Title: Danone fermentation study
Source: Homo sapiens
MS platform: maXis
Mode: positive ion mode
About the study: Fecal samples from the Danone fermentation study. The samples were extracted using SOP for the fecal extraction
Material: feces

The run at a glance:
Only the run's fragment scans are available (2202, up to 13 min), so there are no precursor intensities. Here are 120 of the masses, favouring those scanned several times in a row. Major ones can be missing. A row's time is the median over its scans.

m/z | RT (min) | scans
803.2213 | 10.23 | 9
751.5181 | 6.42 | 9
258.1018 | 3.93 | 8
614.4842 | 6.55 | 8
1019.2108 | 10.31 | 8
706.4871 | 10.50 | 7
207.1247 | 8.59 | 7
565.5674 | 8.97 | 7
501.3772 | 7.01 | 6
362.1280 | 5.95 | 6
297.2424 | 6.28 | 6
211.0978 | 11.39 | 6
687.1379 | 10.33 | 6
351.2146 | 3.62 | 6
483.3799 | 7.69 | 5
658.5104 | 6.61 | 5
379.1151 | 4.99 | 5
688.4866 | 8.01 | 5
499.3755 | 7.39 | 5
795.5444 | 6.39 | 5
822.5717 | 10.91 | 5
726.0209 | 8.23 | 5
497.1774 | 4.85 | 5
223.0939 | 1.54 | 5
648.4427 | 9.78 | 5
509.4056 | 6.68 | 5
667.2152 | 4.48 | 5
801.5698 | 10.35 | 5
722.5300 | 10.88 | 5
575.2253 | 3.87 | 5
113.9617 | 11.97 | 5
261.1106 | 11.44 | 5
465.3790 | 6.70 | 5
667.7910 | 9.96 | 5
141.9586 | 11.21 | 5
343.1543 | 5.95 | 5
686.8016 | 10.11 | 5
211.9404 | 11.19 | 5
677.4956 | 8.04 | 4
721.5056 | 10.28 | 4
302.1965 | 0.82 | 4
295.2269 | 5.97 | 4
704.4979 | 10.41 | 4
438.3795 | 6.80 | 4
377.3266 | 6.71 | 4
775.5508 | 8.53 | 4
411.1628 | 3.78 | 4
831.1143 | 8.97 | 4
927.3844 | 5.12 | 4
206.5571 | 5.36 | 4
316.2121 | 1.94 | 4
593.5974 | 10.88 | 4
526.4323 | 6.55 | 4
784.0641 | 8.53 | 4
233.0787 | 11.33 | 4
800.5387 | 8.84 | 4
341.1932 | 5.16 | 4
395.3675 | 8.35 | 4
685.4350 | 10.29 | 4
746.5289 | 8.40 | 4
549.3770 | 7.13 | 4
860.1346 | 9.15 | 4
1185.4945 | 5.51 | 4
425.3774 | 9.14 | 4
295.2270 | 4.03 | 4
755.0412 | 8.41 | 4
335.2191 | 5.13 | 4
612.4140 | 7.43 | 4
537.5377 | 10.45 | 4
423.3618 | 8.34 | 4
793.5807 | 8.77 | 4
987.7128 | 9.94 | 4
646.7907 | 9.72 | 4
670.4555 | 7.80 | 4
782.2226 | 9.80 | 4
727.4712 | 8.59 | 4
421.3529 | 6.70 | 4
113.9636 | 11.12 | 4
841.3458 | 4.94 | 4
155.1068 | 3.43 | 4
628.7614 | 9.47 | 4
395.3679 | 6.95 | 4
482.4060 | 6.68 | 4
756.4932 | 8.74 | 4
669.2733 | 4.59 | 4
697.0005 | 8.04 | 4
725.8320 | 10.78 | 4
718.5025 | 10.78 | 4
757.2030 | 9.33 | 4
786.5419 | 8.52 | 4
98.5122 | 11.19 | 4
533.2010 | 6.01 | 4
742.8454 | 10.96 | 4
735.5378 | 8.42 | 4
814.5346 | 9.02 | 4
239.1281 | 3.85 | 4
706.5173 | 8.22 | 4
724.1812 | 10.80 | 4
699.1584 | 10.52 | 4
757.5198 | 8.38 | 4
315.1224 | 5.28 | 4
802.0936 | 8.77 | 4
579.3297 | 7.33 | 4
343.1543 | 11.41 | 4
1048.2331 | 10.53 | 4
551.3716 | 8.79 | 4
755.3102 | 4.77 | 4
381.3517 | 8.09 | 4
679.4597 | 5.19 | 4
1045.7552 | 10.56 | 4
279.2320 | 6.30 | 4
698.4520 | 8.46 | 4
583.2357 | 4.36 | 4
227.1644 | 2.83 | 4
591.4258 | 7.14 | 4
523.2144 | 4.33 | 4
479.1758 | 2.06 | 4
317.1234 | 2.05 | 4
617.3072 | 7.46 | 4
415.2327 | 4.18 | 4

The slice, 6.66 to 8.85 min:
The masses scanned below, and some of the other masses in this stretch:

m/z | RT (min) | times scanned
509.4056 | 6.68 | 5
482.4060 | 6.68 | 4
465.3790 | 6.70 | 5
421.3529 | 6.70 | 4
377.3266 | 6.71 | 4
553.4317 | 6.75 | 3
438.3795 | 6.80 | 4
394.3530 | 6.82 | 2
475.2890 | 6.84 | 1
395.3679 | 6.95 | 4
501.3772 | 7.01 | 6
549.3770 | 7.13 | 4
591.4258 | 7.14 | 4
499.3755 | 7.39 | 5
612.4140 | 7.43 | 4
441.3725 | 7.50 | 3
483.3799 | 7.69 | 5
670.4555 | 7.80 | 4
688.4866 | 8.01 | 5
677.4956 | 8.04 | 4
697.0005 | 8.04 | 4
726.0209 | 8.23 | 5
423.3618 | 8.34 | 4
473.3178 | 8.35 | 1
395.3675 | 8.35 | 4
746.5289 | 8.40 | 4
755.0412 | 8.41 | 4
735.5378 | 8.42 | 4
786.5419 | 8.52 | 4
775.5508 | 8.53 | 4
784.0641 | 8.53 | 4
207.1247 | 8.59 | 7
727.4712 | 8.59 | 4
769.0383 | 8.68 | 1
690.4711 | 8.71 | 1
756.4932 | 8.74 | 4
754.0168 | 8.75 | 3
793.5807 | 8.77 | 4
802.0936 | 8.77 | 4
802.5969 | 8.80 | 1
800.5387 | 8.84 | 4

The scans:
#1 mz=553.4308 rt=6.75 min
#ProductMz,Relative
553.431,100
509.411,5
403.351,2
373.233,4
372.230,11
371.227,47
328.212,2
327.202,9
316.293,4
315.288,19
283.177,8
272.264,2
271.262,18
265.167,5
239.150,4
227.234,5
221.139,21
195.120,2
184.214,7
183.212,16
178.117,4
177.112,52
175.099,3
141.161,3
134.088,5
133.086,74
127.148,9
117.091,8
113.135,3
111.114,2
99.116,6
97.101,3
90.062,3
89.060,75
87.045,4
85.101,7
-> Ion C29H61O9+, likely [M+H]+ of C29H60O9; structure open.
Fragment ions:
85.101 C6H13+
89.060 C4H9O2+
99.116 C7H15+
117.091 C6H13O2+
127.148 C9H19+
133.086 C6H13O3+
177.112 C8H17O4+
221.139 C10H21O5+
271.262 C17H35O2+
315.288 C19H39O3+
327.202 C14H31O8+
371.227 C16H35O9+ loss of C13H26
553.431 C29H61O9+ precursor
Candidates for C29H60O9 [M+H]+, with the chance of each:
CCCCCCCCCCCCCOCCOCCOCCOCCOCCOCCOCCOCCO (0.36)
CC(C)CCCCCCCCCCOCCOCCOCCOCCOCCOCCOCCOCCO (0.05)
something else (0.59)

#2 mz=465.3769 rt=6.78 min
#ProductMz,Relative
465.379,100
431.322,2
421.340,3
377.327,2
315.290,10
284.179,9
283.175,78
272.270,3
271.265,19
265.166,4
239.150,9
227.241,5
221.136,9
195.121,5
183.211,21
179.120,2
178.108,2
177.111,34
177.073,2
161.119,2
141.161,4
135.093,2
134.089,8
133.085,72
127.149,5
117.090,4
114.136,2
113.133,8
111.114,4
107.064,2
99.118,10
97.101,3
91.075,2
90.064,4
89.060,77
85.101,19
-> Ion C25H53O7+, likely [M+H]+ of C25H52O7; structure open.
Fragment ions:
85.101 C6H13+
117.090 C6H13O2+
127.149 C9H19+
183.211 C13H27+
283.175 C12H27O7+ loss of C13H26
315.290 C19H39O3+ loss of C6H14O4
465.379 C25H53O7+ precursor
Candidates for C25H52O7 [M+H]+, with the chance of each:
CCCCCCCCCCCCCOCCOCCOCCOCCOCCOCCO (0.34)
CC(C)CCCCCCCCCCOCCOCCOCCOCCOCCOCCO (0.13)
something else (0.53)

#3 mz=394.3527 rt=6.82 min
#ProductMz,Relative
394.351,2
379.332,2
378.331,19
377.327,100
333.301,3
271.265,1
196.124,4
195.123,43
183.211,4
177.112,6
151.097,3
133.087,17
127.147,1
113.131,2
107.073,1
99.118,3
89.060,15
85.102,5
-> Ion C21H48NO5+, likely [M+NH4]+ of C21H44O5; structure open. Class: Organooxygen compounds.
Fragment ions:
85.102 C6H13+
195.123 C8H19O5+ loss of C13H29N
377.327 C21H45O5+ loss of NH3
394.351 C21H48NO5+ precursor
Candidates for C21H44O5 [M+NH4]+, with the chance of each:
2-[2-[2-(2-tridecoxyethoxy)ethoxy]ethoxy]ethanol, CCCCCCCCCCCCCOCCOCCOCCOCCO (0.26)
2-[2-[2-[2-(11-methyldodecoxy)ethoxy]ethoxy]ethoxy]ethanol, CC(C)CCCCCCCCCCOCCOCCOCCOCCO (0.03)
something else (0.71)

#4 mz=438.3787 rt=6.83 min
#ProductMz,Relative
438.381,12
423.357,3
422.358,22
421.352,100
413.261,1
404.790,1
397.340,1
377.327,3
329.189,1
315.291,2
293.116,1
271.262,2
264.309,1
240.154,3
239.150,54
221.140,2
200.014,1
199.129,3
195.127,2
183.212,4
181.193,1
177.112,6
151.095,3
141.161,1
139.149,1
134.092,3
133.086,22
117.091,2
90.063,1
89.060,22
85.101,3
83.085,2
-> Ion C23H52NO6+, likely [M+NH4]+ of C23H48O6; structure open. Class: Organooxygen compounds.
Fragment ions:
239.150 C10H23O6+ loss of C13H29N
421.352 C23H49O6+ loss of NH3
438.381 C23H52NO6+ precursor
Candidates for C23H48O6 [M+NH4]+, with the chance of each:
2-[2-[2-[2-(2-tridecoxyethoxy)ethoxy]ethoxy]ethoxy]ethanol, CCCCCCCCCCCCCOCCOCCOCCOCCOCCO (0.37)
CCCCCCCCCCC(C)COCCOCCOCCOCCOCCO (in silico) (0.03)
something else (0.60)

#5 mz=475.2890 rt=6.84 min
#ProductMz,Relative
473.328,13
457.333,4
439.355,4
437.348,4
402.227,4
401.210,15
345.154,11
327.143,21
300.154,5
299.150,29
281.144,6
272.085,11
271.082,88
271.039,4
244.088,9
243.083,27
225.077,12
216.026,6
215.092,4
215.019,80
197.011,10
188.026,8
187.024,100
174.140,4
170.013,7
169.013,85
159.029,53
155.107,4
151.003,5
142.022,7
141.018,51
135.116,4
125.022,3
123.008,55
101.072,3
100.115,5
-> Ion C24H43O9+, likely [M+H]+ of C24H42O9; structure open.
Fragment ions:
141.018 C6H5O4+
155.107 C9H15O2+
159.029 C6H7O5+
169.013 C7H5O5+
187.024 C7H7O6+
215.019 C8H7O7+
299.150 C15H23O6+ loss of C9H20O3
345.154 C16H25O8+ loss of C8H18O
Candidates for C24H42O9 [M+H]+, with the chance of each:
CCCCOC(=O)CC(C(=O)OCCCC)C(C(=O)OCCCC)C(O)C(=O)OCCCC (in silico) (0.15)
something else (0.85)

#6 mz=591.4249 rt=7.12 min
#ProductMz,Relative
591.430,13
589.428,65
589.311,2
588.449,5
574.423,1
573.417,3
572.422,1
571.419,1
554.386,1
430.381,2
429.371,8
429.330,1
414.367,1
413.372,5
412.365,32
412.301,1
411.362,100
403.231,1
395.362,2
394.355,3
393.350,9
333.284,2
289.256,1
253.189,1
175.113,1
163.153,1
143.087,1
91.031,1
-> Ion C35H59O7+, likely [M+H]+ of C35H58O7; structure open.
Fragment ions:
393.350 C29H45+ loss of C6H14O7
411.362 C29H47O+ loss of C6H12O6
429.371 C29H49O2+ loss of C6H10O5
591.430 C35H59O7+ precursor
Candidates for C35H58O7 [M+H]+, with the chance of each:
CCC(CCC(C)C1CCC2C3C(=O)C=C4CC(OC5OC(CO)C(O)C(O)C5O)CCC4(C)C3CCC12C)C(C)C (0.47)
something else (0.53)

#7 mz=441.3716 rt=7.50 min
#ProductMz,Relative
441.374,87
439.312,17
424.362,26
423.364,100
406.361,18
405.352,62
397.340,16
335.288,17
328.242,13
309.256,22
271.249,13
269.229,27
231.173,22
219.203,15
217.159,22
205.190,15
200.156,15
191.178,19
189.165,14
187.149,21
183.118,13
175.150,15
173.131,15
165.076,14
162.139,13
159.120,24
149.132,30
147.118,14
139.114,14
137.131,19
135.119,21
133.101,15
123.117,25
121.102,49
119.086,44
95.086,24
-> Composition C30H49O2+; not identified further.
Fragment ions:
95.086 C7H11+
119.086 C9H11+
121.102 C9H13+
123.117 C9H15+
133.101 C10H13+
149.132 C11H17+
187.149 C14H19+
200.156 C15H20+•
217.159 C15H21O+
231.173 C16H23O+
309.256 C23H33+ loss of C7H16O2
405.352 C30H45+ loss of 2 H2O
406.361 C30H46+•
423.364 C30H47O+ loss of H2O
441.374 C30H49O2+ precursor

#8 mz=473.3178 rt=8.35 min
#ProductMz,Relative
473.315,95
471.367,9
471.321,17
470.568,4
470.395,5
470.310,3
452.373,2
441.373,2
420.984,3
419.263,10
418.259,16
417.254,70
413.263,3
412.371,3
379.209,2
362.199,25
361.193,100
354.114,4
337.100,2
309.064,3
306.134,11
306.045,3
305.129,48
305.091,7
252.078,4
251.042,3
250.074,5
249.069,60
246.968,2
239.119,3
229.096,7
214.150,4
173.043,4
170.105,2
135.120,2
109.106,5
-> Ion C29H46O3P+, likely [M+H]+ of C29H45O3P; structure open. Class: Benzene and substituted derivatives.
Fragment ions:
305.129 C17H22O3P+ loss of C12H24
361.193 C21H30O3P+ loss of C8H16
417.254 C25H38O3P+ loss of C4H8
473.315 C29H46O3P+ precursor
Candidates for C29H45O3P [M+H]+, with the chance of each:
CC(C)(C)c1ccc(OP(C)(=O)Oc2ccc(C(C)(C)C)cc2C(C)(C)C)c(C(C)(C)C)c1 (0.25)
bis(2,4-ditert-butylphenyl) methyl phosphite, COP(Oc1ccc(C(C)(C)C)cc1C(C)(C)C)Oc1ccc(C(C)(C)C)cc1C(C)(C)C (0.14)
Cc1cc(C(C)(C)C)c(OP(O)Oc2ccc(C(C)(C)C)cc2C(C)(C)C)c(C(C)(C)C)c1 (0.11)
something else (0.50)

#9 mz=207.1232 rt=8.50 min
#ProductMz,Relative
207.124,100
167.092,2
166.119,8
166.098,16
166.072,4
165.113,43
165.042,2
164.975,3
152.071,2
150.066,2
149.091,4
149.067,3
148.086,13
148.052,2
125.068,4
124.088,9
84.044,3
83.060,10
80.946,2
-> Composition C10H15N4O+; not identified further.
Fragment ions:
83.060 C4H7N2+ loss of C6H8N2O
84.044 C4H6NO+ loss of C6H9N3
124.088 C6H10N3+ loss of C4H5NO
148.086 C8H10N3+ loss of C2H5NO
150.066 C7H8N3O+ loss of C3H7N
165.113 C8H13N4+ loss of C2H2O
166.098 C8H12N3O+ loss of C2H3N
167.092 C7H11N4O+ loss of C3H4
207.124 C10H15N4O+ precursor

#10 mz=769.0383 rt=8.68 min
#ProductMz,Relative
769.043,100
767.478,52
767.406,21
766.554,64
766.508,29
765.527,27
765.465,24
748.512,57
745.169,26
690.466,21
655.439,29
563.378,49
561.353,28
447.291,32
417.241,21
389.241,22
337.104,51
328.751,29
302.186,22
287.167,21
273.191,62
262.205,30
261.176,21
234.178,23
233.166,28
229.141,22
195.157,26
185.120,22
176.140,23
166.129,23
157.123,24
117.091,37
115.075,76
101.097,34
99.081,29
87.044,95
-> Fragments with one fitting formula: 101.097 C6H13O+, 87.044 C4H7O2+.

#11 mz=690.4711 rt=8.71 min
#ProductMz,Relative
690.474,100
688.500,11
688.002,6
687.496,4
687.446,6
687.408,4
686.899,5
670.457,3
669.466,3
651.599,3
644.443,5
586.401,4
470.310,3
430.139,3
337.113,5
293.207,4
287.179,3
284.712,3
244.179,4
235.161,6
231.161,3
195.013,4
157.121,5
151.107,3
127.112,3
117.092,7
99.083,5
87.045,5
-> Fragments with one fitting formula: 151.107 C5H15N2O3+, 127.112 C8H15O+, 87.045 C4H7O2+.

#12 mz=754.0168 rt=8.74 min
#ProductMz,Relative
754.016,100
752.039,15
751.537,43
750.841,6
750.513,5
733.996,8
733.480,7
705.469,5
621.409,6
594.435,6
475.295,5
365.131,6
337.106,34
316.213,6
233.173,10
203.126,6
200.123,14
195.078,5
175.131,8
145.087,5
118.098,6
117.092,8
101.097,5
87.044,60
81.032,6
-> Fragments with one fitting formula: 118.098 C4H12N3O+, 117.092 C6H13O2+, 101.097 C6H13O+, 87.044 C4H7O2+.

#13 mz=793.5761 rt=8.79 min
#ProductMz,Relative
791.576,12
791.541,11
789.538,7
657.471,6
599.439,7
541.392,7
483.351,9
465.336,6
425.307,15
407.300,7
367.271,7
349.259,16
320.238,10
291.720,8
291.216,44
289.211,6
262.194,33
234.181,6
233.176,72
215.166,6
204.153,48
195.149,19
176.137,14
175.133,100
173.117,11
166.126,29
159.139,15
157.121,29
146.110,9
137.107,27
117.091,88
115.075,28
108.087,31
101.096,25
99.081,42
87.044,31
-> Fragments with one fitting formula: 137.107 C8H13N2+, 117.091 C6H13O2+, 115.075 C6H11O2+, 99.081 C6H11O+, 87.044 C4H7O2+.

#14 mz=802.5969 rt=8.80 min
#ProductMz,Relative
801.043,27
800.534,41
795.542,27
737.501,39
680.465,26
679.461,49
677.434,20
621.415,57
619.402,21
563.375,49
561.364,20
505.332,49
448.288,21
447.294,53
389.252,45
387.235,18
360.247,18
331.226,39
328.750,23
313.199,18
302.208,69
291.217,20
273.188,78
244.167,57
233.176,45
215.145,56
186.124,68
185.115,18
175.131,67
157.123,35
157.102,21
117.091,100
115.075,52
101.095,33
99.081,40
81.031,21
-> Fragments with one fitting formula: 157.123 C9H17O2+, 117.091 C6H13O2+, 115.075 C6H11O2+, 99.081 C6H11O+.

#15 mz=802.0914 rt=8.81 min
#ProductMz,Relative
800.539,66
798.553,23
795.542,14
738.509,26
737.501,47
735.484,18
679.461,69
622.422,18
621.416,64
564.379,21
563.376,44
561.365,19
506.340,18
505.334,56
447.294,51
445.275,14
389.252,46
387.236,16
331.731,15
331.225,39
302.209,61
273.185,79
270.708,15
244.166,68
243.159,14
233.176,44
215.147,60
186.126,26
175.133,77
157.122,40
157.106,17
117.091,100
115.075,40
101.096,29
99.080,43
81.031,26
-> Fragments with one fitting formula: 117.091 C6H13O2+, 99.080 C6H11O+.

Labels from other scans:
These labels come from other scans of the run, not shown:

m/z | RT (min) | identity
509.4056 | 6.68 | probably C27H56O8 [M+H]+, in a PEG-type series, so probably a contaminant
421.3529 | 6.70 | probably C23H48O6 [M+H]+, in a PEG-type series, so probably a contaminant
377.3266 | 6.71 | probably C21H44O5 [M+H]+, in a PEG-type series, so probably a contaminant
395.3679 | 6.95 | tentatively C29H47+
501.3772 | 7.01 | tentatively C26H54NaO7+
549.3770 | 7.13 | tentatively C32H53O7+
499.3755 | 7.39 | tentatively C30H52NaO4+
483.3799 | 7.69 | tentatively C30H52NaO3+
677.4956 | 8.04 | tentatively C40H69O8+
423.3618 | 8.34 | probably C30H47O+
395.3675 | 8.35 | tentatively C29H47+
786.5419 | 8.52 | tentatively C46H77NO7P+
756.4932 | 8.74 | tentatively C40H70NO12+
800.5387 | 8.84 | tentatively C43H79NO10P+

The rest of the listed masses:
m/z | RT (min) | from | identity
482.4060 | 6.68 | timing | probably [M+NH4]+ of the molecule that gives 465.3790 (C25H52O7), in a PEG-type series, so probably a contaminant
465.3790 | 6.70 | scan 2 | probably C25H52O7 [M+H]+, in a PEG-type series, so probably a contaminant
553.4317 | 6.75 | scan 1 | probably C29H60O9 [M+H]+, in a PEG-type series, so probably a contaminant
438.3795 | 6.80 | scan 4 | probably C23H48O6 [M+NH4]+, in a PEG-type series, so probably a contaminant
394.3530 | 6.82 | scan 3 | probably C21H44O5 [M+NH4]+, in a PEG-type series, so probably a contaminant
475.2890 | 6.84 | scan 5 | probably C24H42O9 [M+H]+
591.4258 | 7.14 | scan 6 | probably C35H58O7 [M+H]+
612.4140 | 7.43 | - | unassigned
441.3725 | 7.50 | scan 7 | C30H49O2+
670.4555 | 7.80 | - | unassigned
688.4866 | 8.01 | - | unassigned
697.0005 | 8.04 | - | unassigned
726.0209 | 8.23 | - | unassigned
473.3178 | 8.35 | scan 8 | probably C29H45O3P [M+H]+
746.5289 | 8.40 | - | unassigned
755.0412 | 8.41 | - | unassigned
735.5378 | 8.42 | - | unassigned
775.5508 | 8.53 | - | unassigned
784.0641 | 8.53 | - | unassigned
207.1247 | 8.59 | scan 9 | C10H15N4O+
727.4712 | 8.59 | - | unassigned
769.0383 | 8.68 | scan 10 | unassigned
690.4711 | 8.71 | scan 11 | unassigned
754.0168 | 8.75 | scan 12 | unassigned
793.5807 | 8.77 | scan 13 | unassigned
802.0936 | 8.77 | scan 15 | unassigned
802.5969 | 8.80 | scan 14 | unassigned

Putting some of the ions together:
- At 6.70 min, 2 masses probably come from one molecule, C25H52O7, in a PEG-type series, so probably a contaminant: 465.3790 [M+H]+ and 482.4060 [M+NH4]+.